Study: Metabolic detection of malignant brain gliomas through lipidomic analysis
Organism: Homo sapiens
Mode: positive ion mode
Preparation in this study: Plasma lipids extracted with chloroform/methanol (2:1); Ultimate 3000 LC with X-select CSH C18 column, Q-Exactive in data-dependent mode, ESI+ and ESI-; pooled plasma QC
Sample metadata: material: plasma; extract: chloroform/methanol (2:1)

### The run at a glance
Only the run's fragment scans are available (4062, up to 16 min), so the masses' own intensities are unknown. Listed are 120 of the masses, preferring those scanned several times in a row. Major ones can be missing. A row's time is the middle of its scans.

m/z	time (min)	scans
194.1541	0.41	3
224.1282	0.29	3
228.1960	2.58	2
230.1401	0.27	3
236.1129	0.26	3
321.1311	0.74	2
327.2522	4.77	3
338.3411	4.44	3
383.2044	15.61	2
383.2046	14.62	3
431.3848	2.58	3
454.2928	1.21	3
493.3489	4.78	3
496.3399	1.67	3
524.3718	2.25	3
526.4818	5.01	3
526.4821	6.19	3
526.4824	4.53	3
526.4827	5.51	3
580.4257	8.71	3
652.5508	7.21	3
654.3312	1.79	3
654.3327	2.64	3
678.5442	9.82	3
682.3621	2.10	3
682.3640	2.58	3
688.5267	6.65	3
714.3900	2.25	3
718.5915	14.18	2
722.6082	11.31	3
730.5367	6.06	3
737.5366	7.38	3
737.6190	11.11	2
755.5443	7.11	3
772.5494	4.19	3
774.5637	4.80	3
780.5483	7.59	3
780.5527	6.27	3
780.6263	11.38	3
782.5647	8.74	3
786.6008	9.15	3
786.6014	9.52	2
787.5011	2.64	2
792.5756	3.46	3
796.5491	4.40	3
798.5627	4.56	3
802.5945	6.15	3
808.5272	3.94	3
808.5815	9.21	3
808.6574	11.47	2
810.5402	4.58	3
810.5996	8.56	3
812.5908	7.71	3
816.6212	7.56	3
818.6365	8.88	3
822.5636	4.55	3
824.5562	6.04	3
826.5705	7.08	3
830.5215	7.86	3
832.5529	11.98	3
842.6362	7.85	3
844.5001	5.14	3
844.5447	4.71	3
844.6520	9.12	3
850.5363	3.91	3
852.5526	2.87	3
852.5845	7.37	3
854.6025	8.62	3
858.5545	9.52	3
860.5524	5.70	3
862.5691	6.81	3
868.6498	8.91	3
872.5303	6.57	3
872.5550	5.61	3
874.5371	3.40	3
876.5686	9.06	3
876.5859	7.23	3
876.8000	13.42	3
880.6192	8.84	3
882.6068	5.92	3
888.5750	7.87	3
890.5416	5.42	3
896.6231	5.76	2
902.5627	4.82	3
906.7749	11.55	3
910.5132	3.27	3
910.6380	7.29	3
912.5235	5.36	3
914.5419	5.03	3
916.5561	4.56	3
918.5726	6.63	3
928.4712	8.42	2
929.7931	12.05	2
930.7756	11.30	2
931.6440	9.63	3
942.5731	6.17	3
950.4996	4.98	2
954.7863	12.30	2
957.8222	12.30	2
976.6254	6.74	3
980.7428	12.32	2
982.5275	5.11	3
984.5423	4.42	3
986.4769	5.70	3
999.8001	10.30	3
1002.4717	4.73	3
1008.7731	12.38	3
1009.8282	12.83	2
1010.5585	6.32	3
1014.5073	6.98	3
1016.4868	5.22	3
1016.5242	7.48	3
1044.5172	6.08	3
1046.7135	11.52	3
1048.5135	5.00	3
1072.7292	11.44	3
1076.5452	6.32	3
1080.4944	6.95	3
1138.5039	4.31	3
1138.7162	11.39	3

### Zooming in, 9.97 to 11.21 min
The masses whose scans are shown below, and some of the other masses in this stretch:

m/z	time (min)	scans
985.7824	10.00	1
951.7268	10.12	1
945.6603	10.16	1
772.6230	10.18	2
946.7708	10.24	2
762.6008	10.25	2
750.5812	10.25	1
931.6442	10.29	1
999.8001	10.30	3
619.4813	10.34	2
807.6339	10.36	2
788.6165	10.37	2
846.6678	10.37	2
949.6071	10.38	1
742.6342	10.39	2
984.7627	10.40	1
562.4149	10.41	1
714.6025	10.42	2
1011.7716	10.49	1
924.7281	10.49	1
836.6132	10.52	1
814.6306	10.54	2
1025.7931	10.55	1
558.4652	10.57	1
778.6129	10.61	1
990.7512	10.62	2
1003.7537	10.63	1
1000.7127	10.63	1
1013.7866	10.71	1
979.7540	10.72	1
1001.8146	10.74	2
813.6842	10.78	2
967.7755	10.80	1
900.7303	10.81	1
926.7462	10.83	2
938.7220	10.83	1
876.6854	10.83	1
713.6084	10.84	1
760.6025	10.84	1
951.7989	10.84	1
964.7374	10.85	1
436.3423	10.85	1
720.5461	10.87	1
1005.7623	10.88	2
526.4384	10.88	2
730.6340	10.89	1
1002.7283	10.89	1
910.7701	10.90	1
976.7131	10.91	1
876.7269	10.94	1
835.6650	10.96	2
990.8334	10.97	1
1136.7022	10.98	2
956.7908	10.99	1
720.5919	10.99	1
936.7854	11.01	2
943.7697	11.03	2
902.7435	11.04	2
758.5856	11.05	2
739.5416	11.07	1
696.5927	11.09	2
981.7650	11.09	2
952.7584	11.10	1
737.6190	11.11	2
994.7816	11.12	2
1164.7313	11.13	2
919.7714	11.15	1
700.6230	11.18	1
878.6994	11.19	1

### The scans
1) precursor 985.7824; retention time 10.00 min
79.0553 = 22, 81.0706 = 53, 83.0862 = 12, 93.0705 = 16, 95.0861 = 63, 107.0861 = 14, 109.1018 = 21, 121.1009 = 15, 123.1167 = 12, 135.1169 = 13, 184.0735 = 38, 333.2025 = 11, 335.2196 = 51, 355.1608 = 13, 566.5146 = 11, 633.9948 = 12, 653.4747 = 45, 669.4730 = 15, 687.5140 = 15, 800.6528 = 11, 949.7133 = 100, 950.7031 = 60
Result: By mass alone: 135.1169 C10H15+, 123.1167 C9H15+, 121.1009 C9H13+, 109.1018 C8H13+, 107.0861 C8H11+, 95.0861 C7H11+, 93.0705 C7H9+, 83.0862 C6H11+, 81.0706 C6H9+, 79.0553 C6H7+. Formula: undetermined. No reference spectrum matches.

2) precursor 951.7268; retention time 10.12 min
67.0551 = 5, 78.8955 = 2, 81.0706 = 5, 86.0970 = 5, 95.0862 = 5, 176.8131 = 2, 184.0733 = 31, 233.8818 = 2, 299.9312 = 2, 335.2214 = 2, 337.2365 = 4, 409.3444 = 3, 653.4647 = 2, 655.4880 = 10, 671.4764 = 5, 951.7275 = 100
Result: By mass alone: 95.0862 C7H11+, 86.0970 C5H12N+, 81.0706 C6H9+, 67.0551 C5H7+. Formula: undetermined. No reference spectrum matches.

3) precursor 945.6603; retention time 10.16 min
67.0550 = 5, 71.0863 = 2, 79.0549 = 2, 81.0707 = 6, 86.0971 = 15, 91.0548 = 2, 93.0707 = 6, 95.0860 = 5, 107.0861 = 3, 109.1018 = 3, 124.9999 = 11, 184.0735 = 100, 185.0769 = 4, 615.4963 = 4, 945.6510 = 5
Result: By mass alone: 95.0860 C7H11+, 93.0707 C7H9+, 86.0971 C5H12N+, 81.0707 C6H9+, 67.0550 C5H7+. Formula: undetermined. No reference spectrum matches.

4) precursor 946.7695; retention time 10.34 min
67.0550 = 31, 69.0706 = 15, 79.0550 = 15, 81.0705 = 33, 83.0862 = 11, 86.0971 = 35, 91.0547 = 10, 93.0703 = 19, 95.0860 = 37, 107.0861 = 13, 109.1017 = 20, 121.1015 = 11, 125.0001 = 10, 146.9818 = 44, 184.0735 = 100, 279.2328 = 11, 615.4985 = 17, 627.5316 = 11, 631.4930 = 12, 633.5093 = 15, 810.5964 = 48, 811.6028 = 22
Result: By mass alone: 121.1015 C9H13+, 109.1017 C8H13+, 107.0861 C8H11+, 95.0860 C7H11+, 93.0703 C7H9+, 91.0547 C7H7+, 86.0971 C5H12N+, 83.0862 C6H11+, 81.0705 C6H9+, 79.0550 C6H7+, 69.0706 C5H9+, 67.0550 C5H7+. Formula: undetermined. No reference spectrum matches.

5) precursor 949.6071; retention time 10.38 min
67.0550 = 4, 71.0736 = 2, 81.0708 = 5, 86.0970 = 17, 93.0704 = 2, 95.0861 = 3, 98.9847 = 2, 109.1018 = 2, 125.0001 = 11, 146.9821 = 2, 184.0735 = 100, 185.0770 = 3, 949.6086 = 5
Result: By mass alone: 86.0970 C5H12N+, 81.0708 C6H9+. Formula: undetermined. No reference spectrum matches.

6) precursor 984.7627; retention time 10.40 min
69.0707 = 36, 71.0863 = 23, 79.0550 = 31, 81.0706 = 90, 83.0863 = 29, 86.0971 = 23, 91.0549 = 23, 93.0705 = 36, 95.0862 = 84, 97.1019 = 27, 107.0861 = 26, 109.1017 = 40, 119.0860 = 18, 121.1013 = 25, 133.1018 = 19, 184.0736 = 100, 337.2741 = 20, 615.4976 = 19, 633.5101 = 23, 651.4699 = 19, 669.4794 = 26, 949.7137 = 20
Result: By mass alone: 133.1018 C10H13+, 121.1013 C9H13+, 119.0860 C9H11+, 109.1017 C8H13+, 107.0861 C8H11+, 97.1019 C7H13+, 95.0862 C7H11+, 93.0705 C7H9+, 91.0549 C7H7+, 86.0971 C5H12N+, 83.0863 C6H11+, 81.0706 C6H9+, 79.0550 C6H7+, 71.0863 C5H11+, 69.0707 C5H9+. Commonly read as 91.0549 (benzyl or tropylium), though other structures fit. Formula: undetermined. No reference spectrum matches.

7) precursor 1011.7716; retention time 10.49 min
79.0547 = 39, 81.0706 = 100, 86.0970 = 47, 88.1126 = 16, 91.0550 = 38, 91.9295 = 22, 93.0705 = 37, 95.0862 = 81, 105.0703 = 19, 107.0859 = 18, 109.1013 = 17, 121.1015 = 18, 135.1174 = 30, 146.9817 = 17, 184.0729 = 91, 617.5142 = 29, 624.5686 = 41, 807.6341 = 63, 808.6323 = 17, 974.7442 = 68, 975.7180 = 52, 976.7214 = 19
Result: By mass alone: 135.1174 C10H15+, 121.1015 C9H13+, 109.1013 C8H13+, 107.0859 C8H11+, 105.0703 C8H9+, 95.0862 C7H11+, 93.0705 C7H9+, 91.0550 C7H7+, 88.1126 C5H14N+, 86.0970 C5H12N+, 81.0706 C6H9+, 79.0547 C6H7+. Commonly read as 91.0550 (benzyl or tropylium), though other structures fit. Formula: undetermined. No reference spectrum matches.

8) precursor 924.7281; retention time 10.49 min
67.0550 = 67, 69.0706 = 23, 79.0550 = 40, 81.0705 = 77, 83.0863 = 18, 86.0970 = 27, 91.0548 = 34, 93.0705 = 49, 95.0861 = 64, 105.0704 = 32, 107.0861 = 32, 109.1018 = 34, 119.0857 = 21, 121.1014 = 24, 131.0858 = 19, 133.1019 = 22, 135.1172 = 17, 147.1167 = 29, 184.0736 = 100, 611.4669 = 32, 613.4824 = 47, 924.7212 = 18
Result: By mass alone: 147.1167 C11H15+, 135.1172 C10H15+, 133.1019 C10H13+, 131.0858 C10H11+, 121.1014 C9H13+, 119.0857 C9H11+, 109.1018 C8H13+, 107.0861 C8H11+, 105.0704 C8H9+, 95.0861 C7H11+, 93.0705 C7H9+, 91.0548 C7H7+, 86.0970 C5H12N+, 83.0863 C6H11+, 81.0705 C6H9+, 79.0550 C6H7+, 69.0706 C5H9+, 67.0550 C5H7+. Commonly read as 91.0548 (benzyl or tropylium), though other structures fit. Formula: undetermined. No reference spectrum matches.

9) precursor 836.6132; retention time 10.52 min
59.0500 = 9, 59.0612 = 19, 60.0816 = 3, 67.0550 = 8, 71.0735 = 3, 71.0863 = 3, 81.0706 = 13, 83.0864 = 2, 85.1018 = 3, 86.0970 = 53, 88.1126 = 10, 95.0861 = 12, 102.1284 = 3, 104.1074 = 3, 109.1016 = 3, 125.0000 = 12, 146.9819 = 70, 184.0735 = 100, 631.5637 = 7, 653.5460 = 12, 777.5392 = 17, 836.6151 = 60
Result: Ion formula C46H88NNaO8P+; adduct and structure open. Confidence 0.92. Likely class: Glycerophospholipids. This ion alone may not settle the call.
Annotated peaks:
m/z 836.6151 C46H88NNaO8P+ (precursor)
m/z 777.5392 C43H79NaO8P+ (C3H9N lost)
m/z 146.9819 C2H5NaO4P+
m/z 95.0861 C7H11+
m/z 88.1126 C5H14N+
m/z 86.0970 C5H12N+
m/z 81.0706 C6H9+
m/z 67.0550 C5H7+
m/z 59.0500 C3H7O+

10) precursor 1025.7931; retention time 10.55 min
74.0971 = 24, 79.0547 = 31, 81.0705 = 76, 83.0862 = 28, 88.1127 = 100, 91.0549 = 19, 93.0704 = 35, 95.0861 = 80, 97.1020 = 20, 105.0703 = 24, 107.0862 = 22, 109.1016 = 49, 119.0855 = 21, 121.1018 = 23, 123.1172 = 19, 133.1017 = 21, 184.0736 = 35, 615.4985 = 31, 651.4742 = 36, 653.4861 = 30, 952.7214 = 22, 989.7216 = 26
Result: By mass alone: 133.1017 C10H13+, 123.1172 C9H15+, 121.1018 C9H13+, 119.0855 C9H11+, 109.1016 C8H13+, 107.0862 C8H11+, 105.0703 C8H9+, 97.1020 C7H13+, 95.0861 C7H11+, 93.0704 C7H9+, 91.0549 C7H7+, 88.1127 C5H14N+, 83.0862 C6H11+, 81.0705 C6H9+, 79.0547 C6H7+, 74.0971 C4H12N+. Commonly read as 91.0549 (benzyl or tropylium), though other structures fit. Formula: undetermined. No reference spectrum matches.

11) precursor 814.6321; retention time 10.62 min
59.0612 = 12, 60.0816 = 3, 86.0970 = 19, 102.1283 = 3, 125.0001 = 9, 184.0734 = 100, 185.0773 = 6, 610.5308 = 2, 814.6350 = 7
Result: [M+H]+ of PC 38:2, C46H88NO8P (rule-based lipid annotation).
Annotated peaks:
m/z 814.6350 C46H89NO8P+ (precursor)
m/z 125.0001 C2H6O4P+
m/z 86.0970 C5H12N+

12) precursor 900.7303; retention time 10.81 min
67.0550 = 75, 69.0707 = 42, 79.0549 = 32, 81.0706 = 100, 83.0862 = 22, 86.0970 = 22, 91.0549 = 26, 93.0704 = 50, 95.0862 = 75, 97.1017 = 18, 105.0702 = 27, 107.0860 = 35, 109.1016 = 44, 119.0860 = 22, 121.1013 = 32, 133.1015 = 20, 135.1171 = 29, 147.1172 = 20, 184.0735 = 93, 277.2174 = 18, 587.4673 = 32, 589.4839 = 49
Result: By mass alone: 147.1172 C11H15+, 135.1171 C10H15+, 133.1015 C10H13+, 121.1013 C9H13+, 119.0860 C9H11+, 109.1016 C8H13+, 107.0860 C8H11+, 105.0702 C8H9+, 97.1017 C7H13+, 95.0862 C7H11+, 93.0704 C7H9+, 91.0549 C7H7+, 86.0970 C5H12N+, 83.0862 C6H11+, 81.0706 C6H9+, 79.0549 C6H7+, 69.0707 C5H9+, 67.0550 C5H7+. Commonly read as 91.0549 (benzyl or tropylium), though other structures fit. Formula: undetermined. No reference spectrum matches.

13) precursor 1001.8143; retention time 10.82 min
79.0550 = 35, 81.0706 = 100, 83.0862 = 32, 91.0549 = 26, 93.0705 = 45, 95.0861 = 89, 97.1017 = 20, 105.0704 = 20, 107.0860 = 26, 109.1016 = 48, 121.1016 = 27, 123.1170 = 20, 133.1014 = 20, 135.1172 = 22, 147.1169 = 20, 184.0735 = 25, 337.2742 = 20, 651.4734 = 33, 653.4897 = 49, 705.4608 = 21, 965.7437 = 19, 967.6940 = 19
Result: By mass alone: 147.1169 C11H15+, 135.1172 C10H15+, 133.1014 C10H13+, 123.1170 C9H15+, 121.1016 C9H13+, 109.1016 C8H13+, 107.0860 C8H11+, 105.0704 C8H9+, 97.1017 C7H13+, 95.0861 C7H11+, 93.0705 C7H9+, 91.0549 C7H7+, 83.0862 C6H11+, 81.0706 C6H9+, 79.0550 C6H7+. Commonly read as 91.0549 (benzyl or tropylium), though other structures fit. Formula: undetermined. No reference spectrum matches.

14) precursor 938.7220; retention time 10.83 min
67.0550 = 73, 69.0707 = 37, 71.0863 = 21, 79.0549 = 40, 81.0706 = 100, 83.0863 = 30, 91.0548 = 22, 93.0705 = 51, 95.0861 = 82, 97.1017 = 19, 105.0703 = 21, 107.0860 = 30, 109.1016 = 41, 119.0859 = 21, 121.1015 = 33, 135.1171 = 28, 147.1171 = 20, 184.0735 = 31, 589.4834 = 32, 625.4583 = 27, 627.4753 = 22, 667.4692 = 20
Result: By mass alone: 147.1171 C11H15+, 135.1171 C10H15+, 121.1015 C9H13+, 119.0859 C9H11+, 109.1016 C8H13+, 107.0860 C8H11+, 105.0703 C8H9+, 97.1017 C7H13+, 95.0861 C7H11+, 93.0705 C7H9+, 91.0548 C7H7+, 83.0863 C6H11+, 81.0706 C6H9+, 79.0549 C6H7+, 71.0863 C5H11+, 69.0707 C5H9+, 67.0550 C5H7+. Commonly read as 91.0548 (benzyl or tropylium), though other structures fit. Formula: undetermined. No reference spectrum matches.

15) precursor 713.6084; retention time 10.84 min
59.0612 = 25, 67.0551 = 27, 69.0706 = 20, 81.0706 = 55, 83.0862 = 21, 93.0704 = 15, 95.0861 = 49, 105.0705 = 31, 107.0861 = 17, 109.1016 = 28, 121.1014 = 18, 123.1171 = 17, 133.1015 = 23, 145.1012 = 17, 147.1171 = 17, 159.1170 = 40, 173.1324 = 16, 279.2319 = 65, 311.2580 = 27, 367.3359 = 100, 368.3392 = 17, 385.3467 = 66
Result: Ion formula probably C46H81O5+. Confidence 0.74.
Annotated peaks:
m/z 385.3467 C27H45O+
m/z 367.3359 C27H43+
m/z 311.2580 C19H35O3+
m/z 279.2319 C18H31O2+
m/z 173.1324 C13H17+
m/z 159.1170 C12H15+
m/z 147.1171 C11H15+
m/z 145.1012 C11H13+
m/z 133.1015 C10H13+
m/z 123.1171 C9H15+
m/z 121.1014 C9H13+
m/z 109.1016 C8H13+
m/z 107.0861 C8H11+
m/z 105.0705 C8H9+
m/z 95.0861 C7H11+
m/z 93.0704 C7H9+
m/z 83.0862 C6H11+
m/z 81.0706 C6H9+
m/z 69.0706 C5H9+
m/z 67.0551 C5H7+

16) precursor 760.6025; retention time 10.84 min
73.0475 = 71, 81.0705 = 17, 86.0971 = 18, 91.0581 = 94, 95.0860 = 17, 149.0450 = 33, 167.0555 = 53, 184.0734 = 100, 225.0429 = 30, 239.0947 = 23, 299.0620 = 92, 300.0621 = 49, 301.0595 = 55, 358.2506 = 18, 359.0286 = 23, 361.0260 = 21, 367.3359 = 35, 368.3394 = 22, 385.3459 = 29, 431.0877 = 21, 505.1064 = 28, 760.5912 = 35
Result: By mass alone: 95.0860 C7H11+, 86.0971 C5H12N+, 81.0705 C6H9+. Formula: undetermined. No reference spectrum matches.

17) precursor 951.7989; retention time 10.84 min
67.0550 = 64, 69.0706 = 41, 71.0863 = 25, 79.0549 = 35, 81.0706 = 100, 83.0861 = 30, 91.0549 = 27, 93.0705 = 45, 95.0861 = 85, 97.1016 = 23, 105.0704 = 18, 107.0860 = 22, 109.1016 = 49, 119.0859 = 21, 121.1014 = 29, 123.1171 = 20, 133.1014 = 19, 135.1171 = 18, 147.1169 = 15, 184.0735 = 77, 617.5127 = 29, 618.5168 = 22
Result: By mass alone: 147.1169 C11H15+, 135.1171 C10H15+, 133.1014 C10H13+, 123.1171 C9H15+, 121.1014 C9H13+, 119.0859 C9H11+, 109.1016 C8H13+, 107.0860 C8H11+, 105.0704 C8H9+, 97.1016 C7H13+, 95.0861 C7H11+, 93.0705 C7H9+, 91.0549 C7H7+, 83.0861 C6H11+, 81.0706 C6H9+, 79.0549 C6H7+, 71.0863 C5H11+, 69.0706 C5H9+, 67.0550 C5H7+. Commonly read as 91.0549 (benzyl or tropylium), though other structures fit. Formula: undetermined. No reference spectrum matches.

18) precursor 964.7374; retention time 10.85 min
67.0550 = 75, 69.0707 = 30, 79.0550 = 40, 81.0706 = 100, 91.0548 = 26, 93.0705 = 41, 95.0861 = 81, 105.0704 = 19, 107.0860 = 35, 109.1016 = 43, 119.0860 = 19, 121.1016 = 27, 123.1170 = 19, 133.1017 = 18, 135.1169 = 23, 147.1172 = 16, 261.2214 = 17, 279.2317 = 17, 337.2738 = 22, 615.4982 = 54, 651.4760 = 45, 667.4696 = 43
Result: By mass alone: 147.1172 C11H15+, 135.1169 C10H15+, 133.1017 C10H13+, 123.1170 C9H15+, 121.1016 C9H13+, 119.0860 C9H11+, 109.1016 C8H13+, 107.0860 C8H11+, 105.0704 C8H9+, 95.0861 C7H11+, 93.0705 C7H9+, 91.0548 C7H7+, 81.0706 C6H9+, 79.0550 C6H7+, 69.0707 C5H9+, 67.0550 C5H7+. Commonly read as 91.0548 (benzyl or tropylium), though other structures fit. Formula: undetermined. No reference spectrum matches. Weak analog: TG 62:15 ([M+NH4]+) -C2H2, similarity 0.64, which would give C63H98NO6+.

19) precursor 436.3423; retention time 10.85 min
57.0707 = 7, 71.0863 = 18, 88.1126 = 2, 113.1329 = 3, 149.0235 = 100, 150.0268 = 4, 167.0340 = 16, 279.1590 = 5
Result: Likely formula C26H42O4 ([M+NH4]+, ion C26H46NO4+). Confidence 0.93. Likely class: Benzene and substituted derivatives.
Annotated peaks:
m/z 279.1590 C16H23O4+
m/z 167.0340 C8H7O4+
m/z 149.0235 C8H5O3+
m/z 71.0863 C5H11+
m/z 57.0707 C4H9+
Candidates for C26H42O4 [M+NH4]+, with the chance of each:
Dinonyl phthalate, CCCCCCCCCOC(=O)c1ccccc1C(=O)OCCCCCCCCC: 0.11
Octyl decyl phthalate, CCCCCCCCCCOC(=O)c1ccccc1C(=O)OCCCCCCCC: 0.05
1-O-heptyl 2-O-undecyl benzene-1,2-dicarboxylate, CCCCCCCCCCCOC(=O)c1ccccc1C(=O)OCCCCCCC: 0.04
bis(2-ethylheptyl) benzene-1,2-dicarboxylate, CCCCCC(CC)COC(=O)c1ccccc1C(=O)OCC(CC)CCCCC: 0.03
none of these: 0.77

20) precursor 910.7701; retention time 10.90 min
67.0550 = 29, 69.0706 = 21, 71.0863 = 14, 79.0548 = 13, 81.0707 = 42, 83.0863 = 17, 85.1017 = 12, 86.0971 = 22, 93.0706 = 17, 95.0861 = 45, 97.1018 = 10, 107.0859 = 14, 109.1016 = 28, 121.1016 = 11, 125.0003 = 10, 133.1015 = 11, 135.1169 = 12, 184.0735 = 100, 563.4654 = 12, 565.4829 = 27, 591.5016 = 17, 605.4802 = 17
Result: By mass alone: 135.1169 C10H15+, 133.1015 C10H13+, 121.1016 C9H13+, 109.1016 C8H13+, 107.0859 C8H11+, 97.1018 C7H13+, 95.0861 C7H11+, 93.0706 C7H9+, 86.0971 C5H12N+, 85.1017 C6H13+, 83.0863 C6H11+, 81.0707 C6H9+, 79.0548 C6H7+, 71.0863 C5H11+, 69.0706 C5H9+, 67.0550 C5H7+. Formula: undetermined. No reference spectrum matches.

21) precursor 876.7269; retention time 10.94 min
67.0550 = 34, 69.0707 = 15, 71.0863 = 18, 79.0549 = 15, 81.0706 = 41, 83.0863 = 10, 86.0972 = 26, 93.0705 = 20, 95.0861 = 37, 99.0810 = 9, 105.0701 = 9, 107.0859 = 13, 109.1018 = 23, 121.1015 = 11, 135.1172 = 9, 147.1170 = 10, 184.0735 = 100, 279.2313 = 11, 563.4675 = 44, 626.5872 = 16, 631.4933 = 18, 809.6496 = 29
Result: By mass alone: 147.1170 C11H15+, 135.1172 C10H15+, 121.1015 C9H13+, 109.1018 C8H13+, 107.0859 C8H11+, 105.0701 C8H9+, 95.0861 C7H11+, 93.0705 C7H9+, 86.0972 C5H12N+, 83.0863 C6H11+, 81.0706 C6H9+, 79.0549 C6H7+, 71.0863 C5H11+, 69.0707 C5H9+, 67.0550 C5H7+. Formula: undetermined. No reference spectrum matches.

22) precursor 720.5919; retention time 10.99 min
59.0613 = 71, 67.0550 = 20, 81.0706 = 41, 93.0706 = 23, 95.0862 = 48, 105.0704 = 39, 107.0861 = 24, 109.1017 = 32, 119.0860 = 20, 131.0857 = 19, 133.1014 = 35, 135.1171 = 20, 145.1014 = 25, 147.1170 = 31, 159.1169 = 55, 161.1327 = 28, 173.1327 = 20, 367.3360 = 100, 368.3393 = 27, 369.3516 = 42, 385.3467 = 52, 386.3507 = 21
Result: Likely formula C47H74O4 ([M+NH4]+, ion C47H78NO4+). Confidence 0.97. Likely class: Steroids and steroid derivatives.
Annotated peaks:
m/z 385.3467 C27H45O+
m/z 369.3516 C27H45+
m/z 367.3360 C27H43+
m/z 173.1327 C13H17+
m/z 161.1327 C12H17+
m/z 159.1169 C12H15+
m/z 147.1170 C11H15+
m/z 145.1014 C11H13+
m/z 135.1171 C10H15+
m/z 133.1014 C10H13+
m/z 131.0857 C10H11+
m/z 119.0860 C9H11+
m/z 109.1017 C8H13+
m/z 107.0861 C8H11+
m/z 105.0704 C8H9+
m/z 95.0862 C7H11+
m/z 93.0706 C7H9+
m/z 81.0706 C6H9+
m/z 67.0550 C5H7+
Candidates for C47H74O4 [M+NH4]+, with the chance of each:
CCCCCC(O)C=CC1C(=O)C=CC1CC=CCCCC(=O)OC1CCC2(C)C(=CCC3C2CCC2(C)C(C(C)CCCC(C)C)CCC32)C1: 0.47
none of these: 0.53

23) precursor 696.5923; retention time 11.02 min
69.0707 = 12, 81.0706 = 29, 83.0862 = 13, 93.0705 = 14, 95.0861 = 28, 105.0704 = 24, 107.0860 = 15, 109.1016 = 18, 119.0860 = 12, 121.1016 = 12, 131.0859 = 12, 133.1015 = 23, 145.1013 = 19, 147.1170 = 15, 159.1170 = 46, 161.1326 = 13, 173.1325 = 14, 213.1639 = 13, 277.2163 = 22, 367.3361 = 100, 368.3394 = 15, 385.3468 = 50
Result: Likely formula C45H74O4 ([M+NH4]+, ion C45H78NO4+). Confidence 0.94. Likely class: Steroids and steroid derivatives.
Annotated peaks:
m/z 385.3468 C27H45O+
m/z 367.3361 C27H43+
m/z 277.2163 C18H29O2+
m/z 213.1639 C16H21+
m/z 173.1325 C13H17+
m/z 161.1326 C12H17+
m/z 159.1170 C12H15+
m/z 147.1170 C11H15+
m/z 145.1013 C11H13+
m/z 133.1015 C10H13+
m/z 131.0859 C10H11+
m/z 121.1016 C9H13+
m/z 119.0860 C9H11+
m/z 109.1016 C8H13+
m/z 107.0860 C8H11+
m/z 105.0704 C8H9+
m/z 95.0861 C7H11+
m/z 93.0705 C7H9+
m/z 83.0862 C6H11+
m/z 81.0706 C6H9+
m/z 69.0707 C5H9+

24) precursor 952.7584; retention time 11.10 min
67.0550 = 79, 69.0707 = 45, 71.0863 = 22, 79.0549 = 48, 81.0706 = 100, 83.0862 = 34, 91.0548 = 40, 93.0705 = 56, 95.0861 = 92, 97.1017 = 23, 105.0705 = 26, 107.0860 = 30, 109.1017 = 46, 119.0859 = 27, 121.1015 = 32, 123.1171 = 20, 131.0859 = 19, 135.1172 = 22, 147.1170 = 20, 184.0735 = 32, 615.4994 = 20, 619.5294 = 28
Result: By mass alone: 147.1170 C11H15+, 135.1172 C10H15+, 131.0859 C10H11+, 123.1171 C9H15+, 121.1015 C9H13+, 119.0859 C9H11+, 109.1017 C8H13+, 107.0860 C8H11+, 105.0705 C8H9+, 97.1017 C7H13+, 95.0861 C7H11+, 93.0705 C7H9+, 91.0548 C7H7+, 83.0862 C6H11+, 81.0706 C6H9+, 79.0549 C6H7+, 71.0863 C5H11+, 69.0707 C5H9+, 67.0550 C5H7+. Commonly read as 91.0548 (benzyl or tropylium), though other structures fit. Formula: undetermined. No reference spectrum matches.

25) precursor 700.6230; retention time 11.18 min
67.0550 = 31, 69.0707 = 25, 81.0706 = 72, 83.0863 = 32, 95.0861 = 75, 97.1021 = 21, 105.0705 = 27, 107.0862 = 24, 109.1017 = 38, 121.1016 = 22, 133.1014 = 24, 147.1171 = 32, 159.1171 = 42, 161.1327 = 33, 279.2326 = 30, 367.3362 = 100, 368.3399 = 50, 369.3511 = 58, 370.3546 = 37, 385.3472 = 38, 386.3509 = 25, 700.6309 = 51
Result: Likely formula C45H78O4 ([M+NH4]+, ion C45H82NO4+). Confidence 0.95. Likely class: Steroids and steroid derivatives.
Annotated peaks:
m/z 700.6309 C45H82NO4+ (precursor)
m/z 385.3472 C27H45O+
m/z 369.3511 C27H45+
m/z 367.3362 C27H43+
m/z 279.2326 C18H31O2+
m/z 161.1327 C12H17+
m/z 159.1171 C12H15+
m/z 147.1171 C11H15+
m/z 133.1014 C10H13+
m/z 121.1016 C9H13+
m/z 109.1017 C8H13+
m/z 107.0862 C8H11+
m/z 105.0705 C8H9+
m/z 97.1021 C7H13+
m/z 95.0861 C7H11+
m/z 83.0863 C6H11+
m/z 81.0706 C6H9+
m/z 69.0707 C5H9+
m/z 67.0550 C5H7+
Candidates for C45H78O4 [M+NH4]+, with the chance of each:
CCCCCCCCC1OC1CCCCCCCC(=O)OC1CCC2(C)C3CCC4(C)C(C(C)CCCC(C)C)CCC4C3CC3OC32C1: 0.25
CCCCCCC(O)CC=CCCCCCCCC(=O)OC1CC(O)CC2=CCC3C4CCC(C(C)CCCC(C)C)C4(C)CCC3C21C: 0.05
CCCCCCCCCCCCCC1COC(C(=O)OC2CCC3(C)C(=CCC4C3CCC3(C)C(C(C)CCCC(C)C)CCC43)C2)CO1: 0.04
none of these: 0.66

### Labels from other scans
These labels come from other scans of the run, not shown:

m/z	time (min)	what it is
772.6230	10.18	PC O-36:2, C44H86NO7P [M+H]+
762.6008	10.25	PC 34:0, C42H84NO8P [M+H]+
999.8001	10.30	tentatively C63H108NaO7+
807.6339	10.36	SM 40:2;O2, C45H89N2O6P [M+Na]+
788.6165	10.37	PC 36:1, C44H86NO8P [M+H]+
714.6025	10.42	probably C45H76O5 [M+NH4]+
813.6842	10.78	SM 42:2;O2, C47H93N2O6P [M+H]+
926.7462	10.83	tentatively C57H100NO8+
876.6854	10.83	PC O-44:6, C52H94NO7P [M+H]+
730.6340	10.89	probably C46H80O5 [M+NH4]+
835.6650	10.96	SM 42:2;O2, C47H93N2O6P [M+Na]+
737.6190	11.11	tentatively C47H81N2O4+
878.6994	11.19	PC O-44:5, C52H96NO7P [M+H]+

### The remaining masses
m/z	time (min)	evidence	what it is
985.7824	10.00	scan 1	unknown
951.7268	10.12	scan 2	unknown
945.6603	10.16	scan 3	unknown
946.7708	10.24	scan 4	unknown
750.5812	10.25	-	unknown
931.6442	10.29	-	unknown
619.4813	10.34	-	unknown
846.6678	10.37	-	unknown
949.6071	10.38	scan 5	unknown
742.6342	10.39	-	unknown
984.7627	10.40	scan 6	unknown
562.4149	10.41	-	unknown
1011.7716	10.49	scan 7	unknown
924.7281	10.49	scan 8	unknown
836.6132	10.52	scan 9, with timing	probably [M+Na]+ of the molecule that gives 814.6306 (PC 38:2)
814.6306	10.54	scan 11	PC 38:2, C46H88NO8P [M+H]+
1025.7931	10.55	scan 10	unknown
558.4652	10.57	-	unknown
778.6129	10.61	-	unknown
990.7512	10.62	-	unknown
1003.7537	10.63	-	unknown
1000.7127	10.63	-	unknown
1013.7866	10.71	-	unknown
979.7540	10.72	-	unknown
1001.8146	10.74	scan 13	unknown
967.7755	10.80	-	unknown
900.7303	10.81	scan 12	unknown
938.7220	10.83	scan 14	unknown
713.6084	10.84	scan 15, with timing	probably [M+H]+ of the molecule that gives 730.6340 (C46H80O5)
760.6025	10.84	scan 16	unknown
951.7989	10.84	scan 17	unknown
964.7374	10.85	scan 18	unknown
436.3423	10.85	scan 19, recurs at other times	probably C26H42O4 [M+NH4]+ (perhaps background, or a peak's tail)
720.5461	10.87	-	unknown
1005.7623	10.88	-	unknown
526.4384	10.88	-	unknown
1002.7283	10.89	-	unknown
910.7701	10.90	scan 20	unknown
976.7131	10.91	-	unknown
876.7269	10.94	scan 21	unknown
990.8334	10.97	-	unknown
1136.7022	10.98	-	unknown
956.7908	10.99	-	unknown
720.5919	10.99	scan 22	probably C47H74O4 [M+NH4]+
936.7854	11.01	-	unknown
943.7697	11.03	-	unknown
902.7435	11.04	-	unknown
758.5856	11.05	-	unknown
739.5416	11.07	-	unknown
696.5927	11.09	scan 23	probably C45H74O4 [M+NH4]+
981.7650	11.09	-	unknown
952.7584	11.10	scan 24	unknown
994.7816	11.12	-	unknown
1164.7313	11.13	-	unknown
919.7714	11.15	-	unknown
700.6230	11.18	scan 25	probably C45H78O4 [M+NH4]+

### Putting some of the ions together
- At 10.54 min, 2 masses probably come from one molecule, PC 38:2 (C46H88NO8P): 814.6306 [M+H]+ and 836.6132 [M+Na]+.
- At 10.89 min, 2 masses probably come from one molecule, C46H80O5: 730.6340 [M+NH4]+ and 713.6084 [M+H]+.